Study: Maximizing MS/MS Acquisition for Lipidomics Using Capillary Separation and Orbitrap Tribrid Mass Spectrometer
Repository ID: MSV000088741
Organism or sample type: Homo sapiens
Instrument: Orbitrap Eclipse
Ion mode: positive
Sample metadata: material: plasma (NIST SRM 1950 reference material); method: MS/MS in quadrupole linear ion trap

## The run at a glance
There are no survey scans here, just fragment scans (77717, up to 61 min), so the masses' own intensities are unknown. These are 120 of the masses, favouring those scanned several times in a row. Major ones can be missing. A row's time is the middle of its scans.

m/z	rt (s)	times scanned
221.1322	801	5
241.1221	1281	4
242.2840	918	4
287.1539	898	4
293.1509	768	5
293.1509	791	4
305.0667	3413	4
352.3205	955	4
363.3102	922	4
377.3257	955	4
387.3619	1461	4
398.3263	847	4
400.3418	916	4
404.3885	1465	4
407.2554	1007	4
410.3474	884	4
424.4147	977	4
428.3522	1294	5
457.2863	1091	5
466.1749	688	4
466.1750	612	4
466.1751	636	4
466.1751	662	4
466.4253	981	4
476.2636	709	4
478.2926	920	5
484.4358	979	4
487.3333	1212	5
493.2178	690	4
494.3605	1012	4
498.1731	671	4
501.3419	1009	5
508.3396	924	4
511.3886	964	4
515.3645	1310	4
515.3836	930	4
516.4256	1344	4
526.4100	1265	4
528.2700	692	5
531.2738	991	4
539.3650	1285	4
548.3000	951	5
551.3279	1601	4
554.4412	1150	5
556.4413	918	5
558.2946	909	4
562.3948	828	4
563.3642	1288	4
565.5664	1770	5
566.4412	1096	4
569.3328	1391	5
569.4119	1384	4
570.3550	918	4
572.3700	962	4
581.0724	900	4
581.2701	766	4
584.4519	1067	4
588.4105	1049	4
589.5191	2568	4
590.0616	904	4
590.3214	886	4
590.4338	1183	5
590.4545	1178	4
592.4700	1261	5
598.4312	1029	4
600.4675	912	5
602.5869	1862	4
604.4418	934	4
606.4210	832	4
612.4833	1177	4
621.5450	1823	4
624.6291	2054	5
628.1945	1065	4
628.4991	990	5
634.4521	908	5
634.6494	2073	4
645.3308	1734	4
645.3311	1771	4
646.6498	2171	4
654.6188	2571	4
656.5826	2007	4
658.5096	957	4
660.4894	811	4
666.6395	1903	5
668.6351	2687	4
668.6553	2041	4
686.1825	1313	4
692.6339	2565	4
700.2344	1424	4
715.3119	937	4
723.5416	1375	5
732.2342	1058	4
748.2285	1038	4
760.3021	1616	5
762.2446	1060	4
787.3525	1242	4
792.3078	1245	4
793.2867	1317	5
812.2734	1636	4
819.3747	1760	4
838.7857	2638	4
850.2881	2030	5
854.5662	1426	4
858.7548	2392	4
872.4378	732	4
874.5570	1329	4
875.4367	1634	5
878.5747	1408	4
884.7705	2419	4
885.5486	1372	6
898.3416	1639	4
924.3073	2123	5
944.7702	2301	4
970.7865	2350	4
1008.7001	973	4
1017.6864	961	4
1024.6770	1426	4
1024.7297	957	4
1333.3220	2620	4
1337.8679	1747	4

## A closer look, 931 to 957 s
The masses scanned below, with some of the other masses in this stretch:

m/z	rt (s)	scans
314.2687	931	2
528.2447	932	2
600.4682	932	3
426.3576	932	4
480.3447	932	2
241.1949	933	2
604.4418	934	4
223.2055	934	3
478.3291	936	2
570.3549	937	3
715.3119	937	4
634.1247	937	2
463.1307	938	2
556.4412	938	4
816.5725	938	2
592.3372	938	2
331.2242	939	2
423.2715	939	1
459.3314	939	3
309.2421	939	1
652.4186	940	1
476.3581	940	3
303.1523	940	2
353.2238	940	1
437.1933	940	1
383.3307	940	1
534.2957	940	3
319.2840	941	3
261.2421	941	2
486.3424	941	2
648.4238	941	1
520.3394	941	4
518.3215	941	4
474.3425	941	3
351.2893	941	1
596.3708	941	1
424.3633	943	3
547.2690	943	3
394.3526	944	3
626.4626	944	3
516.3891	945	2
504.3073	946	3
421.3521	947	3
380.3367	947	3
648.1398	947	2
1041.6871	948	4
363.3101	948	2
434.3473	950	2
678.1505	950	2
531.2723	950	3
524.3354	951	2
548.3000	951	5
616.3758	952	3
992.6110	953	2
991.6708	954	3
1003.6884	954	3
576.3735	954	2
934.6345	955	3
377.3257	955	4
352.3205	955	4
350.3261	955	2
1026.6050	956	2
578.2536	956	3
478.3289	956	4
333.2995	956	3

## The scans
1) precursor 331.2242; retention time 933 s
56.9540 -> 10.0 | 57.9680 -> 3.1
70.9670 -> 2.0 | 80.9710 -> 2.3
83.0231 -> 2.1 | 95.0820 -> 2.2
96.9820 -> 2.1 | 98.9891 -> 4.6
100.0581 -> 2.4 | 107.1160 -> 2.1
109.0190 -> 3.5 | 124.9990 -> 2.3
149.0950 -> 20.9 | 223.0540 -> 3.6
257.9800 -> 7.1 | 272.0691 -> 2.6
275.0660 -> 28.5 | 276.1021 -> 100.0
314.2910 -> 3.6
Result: Tentative composition C19H32NaO3+. This ion alone may not settle the call. Much of the strong signal is not assigned to this ion.

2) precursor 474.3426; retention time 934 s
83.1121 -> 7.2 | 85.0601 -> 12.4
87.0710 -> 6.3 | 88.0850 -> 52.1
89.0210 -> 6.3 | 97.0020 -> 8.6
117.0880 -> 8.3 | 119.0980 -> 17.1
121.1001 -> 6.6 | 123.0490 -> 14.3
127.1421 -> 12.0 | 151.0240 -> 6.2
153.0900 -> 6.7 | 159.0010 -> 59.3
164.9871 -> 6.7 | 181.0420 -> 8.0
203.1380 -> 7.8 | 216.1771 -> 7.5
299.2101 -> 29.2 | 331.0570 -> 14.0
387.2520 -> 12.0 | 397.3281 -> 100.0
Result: The ion is C25H48NO7+. A better scan would help confirm this.

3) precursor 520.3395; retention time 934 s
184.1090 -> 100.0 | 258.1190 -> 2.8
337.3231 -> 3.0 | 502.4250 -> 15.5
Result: Tentative composition C26H51NO7P+. (p = 0.65).
Assigned peaks:
- 184.1090: C6H19NO3P+

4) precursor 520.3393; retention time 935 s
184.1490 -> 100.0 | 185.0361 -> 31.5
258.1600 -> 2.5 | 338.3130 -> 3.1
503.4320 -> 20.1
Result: The ion is C26H51NO7P+. A better scan would help confirm this. Much of the strong signal is not assigned to this ion.

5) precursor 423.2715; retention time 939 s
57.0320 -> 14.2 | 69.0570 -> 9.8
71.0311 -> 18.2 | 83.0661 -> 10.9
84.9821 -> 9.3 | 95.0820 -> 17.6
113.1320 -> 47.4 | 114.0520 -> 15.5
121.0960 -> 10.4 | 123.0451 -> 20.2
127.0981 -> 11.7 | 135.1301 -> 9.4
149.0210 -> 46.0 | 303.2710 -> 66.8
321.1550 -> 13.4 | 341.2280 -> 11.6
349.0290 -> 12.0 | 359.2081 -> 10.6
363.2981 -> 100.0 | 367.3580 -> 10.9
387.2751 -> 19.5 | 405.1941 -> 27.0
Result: No confident match or formula.

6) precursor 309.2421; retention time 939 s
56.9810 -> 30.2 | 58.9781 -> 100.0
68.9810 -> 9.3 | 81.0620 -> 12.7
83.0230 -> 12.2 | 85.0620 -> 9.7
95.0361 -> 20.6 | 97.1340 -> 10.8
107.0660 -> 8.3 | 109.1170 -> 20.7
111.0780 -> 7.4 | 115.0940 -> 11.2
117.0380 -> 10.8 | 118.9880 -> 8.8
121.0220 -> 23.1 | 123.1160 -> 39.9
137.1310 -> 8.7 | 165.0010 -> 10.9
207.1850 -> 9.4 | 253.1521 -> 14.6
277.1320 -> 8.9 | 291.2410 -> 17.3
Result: Unassigned.

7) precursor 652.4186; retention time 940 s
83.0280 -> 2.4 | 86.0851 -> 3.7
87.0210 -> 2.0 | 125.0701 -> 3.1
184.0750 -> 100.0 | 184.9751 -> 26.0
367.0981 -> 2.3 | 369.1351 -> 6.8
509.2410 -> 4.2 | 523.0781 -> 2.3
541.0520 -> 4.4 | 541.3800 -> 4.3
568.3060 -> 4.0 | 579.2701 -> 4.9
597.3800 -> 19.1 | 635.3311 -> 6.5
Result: Probably PS 26:0, C32H62NO10P, as [M+H]+. (p = 0.74).
Assigned peaks:
- 184.0750: C12H10NO+

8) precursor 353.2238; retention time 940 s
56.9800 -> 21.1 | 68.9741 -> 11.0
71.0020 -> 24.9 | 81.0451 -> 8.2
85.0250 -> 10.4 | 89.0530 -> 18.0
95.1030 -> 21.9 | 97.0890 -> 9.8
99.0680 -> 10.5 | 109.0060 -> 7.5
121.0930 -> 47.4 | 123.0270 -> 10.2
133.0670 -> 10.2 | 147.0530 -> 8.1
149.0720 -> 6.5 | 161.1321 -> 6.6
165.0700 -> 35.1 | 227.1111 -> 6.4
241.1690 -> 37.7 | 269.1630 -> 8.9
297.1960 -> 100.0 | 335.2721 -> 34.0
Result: Unassigned.

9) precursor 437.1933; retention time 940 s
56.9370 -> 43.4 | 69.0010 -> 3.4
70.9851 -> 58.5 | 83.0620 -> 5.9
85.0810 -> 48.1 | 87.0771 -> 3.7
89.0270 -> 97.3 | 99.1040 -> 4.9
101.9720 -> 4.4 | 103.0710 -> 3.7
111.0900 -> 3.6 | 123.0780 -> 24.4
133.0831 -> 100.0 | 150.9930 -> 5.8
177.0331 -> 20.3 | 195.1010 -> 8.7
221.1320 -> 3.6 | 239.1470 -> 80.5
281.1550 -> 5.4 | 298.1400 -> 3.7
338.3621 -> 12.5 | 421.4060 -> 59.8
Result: Tentative composition C24H30NaO6+. A better scan would help confirm this. Much of the strong signal is not assigned to this ion.

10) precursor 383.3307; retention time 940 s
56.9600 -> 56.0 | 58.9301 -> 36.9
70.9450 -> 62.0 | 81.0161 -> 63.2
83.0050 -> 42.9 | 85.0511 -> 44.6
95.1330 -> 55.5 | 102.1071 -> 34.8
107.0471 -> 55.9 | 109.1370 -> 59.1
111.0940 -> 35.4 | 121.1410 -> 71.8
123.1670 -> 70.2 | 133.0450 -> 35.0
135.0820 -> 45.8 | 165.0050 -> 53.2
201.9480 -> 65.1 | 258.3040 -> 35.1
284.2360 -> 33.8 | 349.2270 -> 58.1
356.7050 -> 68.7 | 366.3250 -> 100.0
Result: No confident match or formula.

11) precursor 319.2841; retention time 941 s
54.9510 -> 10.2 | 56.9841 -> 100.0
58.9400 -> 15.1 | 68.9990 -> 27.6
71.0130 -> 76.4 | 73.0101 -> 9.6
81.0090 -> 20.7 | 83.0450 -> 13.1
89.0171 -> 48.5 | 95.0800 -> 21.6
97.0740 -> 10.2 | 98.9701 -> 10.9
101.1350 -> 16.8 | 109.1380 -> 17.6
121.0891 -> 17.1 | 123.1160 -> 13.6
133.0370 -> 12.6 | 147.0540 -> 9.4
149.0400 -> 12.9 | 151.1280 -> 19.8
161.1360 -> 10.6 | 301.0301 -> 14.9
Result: Not annotated.

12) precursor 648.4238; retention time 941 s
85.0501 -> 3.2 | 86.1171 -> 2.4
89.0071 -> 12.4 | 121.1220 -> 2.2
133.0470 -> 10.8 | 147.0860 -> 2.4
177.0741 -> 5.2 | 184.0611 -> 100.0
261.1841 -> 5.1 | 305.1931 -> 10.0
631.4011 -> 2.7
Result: Tentative composition C33H63NO9P+. A better scan would help confirm this.

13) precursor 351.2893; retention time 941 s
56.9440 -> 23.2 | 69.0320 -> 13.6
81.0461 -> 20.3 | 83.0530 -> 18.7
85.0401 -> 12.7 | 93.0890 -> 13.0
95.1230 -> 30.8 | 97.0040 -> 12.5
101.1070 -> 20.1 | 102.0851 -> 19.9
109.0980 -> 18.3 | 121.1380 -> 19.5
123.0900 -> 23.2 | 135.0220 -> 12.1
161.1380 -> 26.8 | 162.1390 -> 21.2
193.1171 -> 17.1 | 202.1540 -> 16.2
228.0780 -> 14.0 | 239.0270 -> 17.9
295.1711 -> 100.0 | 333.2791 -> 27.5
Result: Tentative composition C22H39O3+.

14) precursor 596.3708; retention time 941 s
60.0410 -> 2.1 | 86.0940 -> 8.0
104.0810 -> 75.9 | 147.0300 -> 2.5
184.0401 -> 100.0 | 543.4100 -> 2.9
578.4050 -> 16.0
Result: The ion is C32H55NO7P+. A better scan would help confirm this.

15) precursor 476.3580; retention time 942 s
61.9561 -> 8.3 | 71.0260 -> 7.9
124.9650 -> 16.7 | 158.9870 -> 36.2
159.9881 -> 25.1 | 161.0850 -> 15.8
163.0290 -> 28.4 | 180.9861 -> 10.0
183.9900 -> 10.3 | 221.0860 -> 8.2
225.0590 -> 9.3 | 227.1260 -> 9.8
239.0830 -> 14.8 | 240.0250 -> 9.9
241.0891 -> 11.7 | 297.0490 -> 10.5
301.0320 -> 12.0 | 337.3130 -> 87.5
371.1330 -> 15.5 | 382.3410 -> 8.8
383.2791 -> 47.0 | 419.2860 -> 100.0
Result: Reads as siloxane background ion. A better scan would help confirm this. (p = 0.93)

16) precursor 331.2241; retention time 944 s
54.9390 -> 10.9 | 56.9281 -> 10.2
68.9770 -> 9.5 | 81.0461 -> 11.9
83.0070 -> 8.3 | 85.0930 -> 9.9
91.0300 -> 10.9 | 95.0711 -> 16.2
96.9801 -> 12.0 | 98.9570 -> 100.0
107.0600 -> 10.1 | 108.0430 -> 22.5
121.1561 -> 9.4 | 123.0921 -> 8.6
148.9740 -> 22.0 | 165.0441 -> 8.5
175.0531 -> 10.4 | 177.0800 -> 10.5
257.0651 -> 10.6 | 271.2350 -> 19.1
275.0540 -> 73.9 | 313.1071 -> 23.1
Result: Tentative composition C19H32NaO3+. This ion alone may not settle the call.

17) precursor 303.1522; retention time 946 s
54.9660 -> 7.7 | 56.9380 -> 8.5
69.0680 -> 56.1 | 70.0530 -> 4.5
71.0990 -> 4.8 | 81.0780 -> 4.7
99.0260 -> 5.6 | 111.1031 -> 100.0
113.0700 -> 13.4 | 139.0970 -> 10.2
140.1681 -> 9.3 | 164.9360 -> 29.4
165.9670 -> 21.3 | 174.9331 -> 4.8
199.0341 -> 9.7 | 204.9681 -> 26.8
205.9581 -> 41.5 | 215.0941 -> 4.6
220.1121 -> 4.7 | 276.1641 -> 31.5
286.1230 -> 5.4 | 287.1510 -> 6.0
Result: Unknown.

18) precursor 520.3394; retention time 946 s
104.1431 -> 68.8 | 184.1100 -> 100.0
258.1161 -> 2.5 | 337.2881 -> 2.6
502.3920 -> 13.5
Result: Tentative composition C26H51NO7P+. (p = 0.60).
Assigned peaks:
- 184.1100: C6H19NO3P+

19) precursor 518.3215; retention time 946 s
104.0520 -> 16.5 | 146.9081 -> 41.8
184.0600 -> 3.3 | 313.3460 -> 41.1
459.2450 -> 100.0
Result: The ion is C24H50NNaO7P+.

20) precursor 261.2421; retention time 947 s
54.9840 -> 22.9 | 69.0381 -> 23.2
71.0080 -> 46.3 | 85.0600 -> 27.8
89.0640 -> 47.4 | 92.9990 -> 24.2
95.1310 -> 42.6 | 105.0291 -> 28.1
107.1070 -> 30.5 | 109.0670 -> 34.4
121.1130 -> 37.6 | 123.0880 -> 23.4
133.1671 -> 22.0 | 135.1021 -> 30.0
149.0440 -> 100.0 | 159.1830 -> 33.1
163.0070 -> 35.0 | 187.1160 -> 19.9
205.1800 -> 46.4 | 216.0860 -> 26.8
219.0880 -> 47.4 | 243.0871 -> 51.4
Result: Neutral losses: C4H8 to 205.1800.

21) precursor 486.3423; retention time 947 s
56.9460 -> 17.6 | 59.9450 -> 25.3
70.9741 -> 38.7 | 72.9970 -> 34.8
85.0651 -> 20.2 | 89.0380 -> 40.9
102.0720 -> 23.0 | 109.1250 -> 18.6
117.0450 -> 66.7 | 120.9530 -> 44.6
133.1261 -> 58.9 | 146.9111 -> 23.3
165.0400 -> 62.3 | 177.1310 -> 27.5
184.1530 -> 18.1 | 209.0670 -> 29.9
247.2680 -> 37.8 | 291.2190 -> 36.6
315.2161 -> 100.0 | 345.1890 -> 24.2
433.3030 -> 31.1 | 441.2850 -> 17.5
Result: Tentative composition C26H48NO7+.

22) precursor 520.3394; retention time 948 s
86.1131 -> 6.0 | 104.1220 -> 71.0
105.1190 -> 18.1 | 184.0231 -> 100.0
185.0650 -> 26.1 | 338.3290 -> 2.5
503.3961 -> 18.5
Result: Tentative composition C26H51NO7P+.

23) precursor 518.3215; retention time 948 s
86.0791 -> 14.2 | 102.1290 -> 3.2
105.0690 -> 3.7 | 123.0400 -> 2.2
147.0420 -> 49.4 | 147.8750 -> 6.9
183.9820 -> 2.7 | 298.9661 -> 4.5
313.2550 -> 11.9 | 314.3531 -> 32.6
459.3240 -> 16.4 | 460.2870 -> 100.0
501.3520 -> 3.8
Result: Tentative composition C24H50NNaO7P+. A better scan would help confirm this. Much of the strong signal is not assigned to this ion.

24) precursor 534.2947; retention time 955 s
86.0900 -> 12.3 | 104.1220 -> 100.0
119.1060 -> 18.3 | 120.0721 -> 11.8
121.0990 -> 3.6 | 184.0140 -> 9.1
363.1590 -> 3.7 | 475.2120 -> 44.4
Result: The ion is C24H50KNO7P+. A better scan would help confirm this. Much of the strong signal is not assigned to this ion.

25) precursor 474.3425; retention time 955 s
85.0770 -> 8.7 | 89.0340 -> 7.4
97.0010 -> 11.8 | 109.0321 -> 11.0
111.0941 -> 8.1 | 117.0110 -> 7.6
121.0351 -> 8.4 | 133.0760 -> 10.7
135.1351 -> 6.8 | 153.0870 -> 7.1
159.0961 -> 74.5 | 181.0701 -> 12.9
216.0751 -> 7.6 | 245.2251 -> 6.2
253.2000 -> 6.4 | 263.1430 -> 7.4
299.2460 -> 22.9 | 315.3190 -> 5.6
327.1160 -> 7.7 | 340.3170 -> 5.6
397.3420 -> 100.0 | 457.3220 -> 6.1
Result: The ion is C25H48NO7+. A better scan would help confirm this.

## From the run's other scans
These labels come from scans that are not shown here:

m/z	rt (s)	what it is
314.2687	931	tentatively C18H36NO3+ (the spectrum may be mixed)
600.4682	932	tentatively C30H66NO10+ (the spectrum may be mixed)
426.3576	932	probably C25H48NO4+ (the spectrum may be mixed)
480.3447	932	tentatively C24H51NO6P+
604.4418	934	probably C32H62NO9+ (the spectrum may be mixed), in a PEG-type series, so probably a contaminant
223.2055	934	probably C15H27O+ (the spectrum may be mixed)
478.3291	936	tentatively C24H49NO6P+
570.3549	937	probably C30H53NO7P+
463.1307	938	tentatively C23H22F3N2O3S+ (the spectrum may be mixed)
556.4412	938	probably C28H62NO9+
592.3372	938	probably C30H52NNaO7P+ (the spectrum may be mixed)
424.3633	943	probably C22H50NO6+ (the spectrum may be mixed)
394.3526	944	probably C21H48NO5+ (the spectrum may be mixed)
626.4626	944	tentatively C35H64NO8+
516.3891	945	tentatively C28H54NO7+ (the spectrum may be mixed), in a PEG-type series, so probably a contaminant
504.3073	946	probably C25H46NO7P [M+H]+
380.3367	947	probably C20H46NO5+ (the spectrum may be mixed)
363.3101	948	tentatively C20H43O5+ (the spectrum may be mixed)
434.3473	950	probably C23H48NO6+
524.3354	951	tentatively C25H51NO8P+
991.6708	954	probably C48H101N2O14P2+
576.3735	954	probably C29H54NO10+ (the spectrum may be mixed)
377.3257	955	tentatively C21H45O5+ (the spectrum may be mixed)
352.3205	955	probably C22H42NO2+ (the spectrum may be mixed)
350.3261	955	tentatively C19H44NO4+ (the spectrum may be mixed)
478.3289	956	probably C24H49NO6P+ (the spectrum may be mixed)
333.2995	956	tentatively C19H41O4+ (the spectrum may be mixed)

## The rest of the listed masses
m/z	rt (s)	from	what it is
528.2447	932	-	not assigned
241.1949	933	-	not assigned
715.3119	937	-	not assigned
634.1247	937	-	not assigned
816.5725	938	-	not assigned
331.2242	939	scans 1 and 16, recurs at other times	tentatively C19H32NaO3+ (the spectrum may be mixed) (perhaps background, or a peak's tail)
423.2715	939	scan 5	not assigned
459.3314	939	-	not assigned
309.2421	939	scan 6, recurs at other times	not assigned (perhaps background, or a peak's tail)
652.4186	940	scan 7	likely PS 26:0, C32H62NO10P [M+H]+
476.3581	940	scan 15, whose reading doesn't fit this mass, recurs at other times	not assigned (perhaps background, or a peak's tail)
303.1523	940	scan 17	not assigned
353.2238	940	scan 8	not assigned
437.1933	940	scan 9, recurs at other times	tentatively C24H30NaO6+ (the spectrum may be mixed) (perhaps background, or a peak's tail)
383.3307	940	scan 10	not assigned
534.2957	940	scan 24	probably C24H50KNO7P+ (the spectrum may be mixed)
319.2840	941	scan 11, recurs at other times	not assigned (perhaps background, or a peak's tail)
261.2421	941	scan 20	not assigned
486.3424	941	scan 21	tentatively C26H48NO7+
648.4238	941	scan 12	tentatively C33H63NO9P+
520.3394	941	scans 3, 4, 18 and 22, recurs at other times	tentatively C26H51NO7P+ (perhaps background, or a peak's tail)
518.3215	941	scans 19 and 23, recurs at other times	probably C24H50NNaO7P+ (perhaps background, or a peak's tail)
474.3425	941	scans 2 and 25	probably C25H48NO7+
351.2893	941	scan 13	tentatively C22H39O3+
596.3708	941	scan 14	probably C32H55NO7P+
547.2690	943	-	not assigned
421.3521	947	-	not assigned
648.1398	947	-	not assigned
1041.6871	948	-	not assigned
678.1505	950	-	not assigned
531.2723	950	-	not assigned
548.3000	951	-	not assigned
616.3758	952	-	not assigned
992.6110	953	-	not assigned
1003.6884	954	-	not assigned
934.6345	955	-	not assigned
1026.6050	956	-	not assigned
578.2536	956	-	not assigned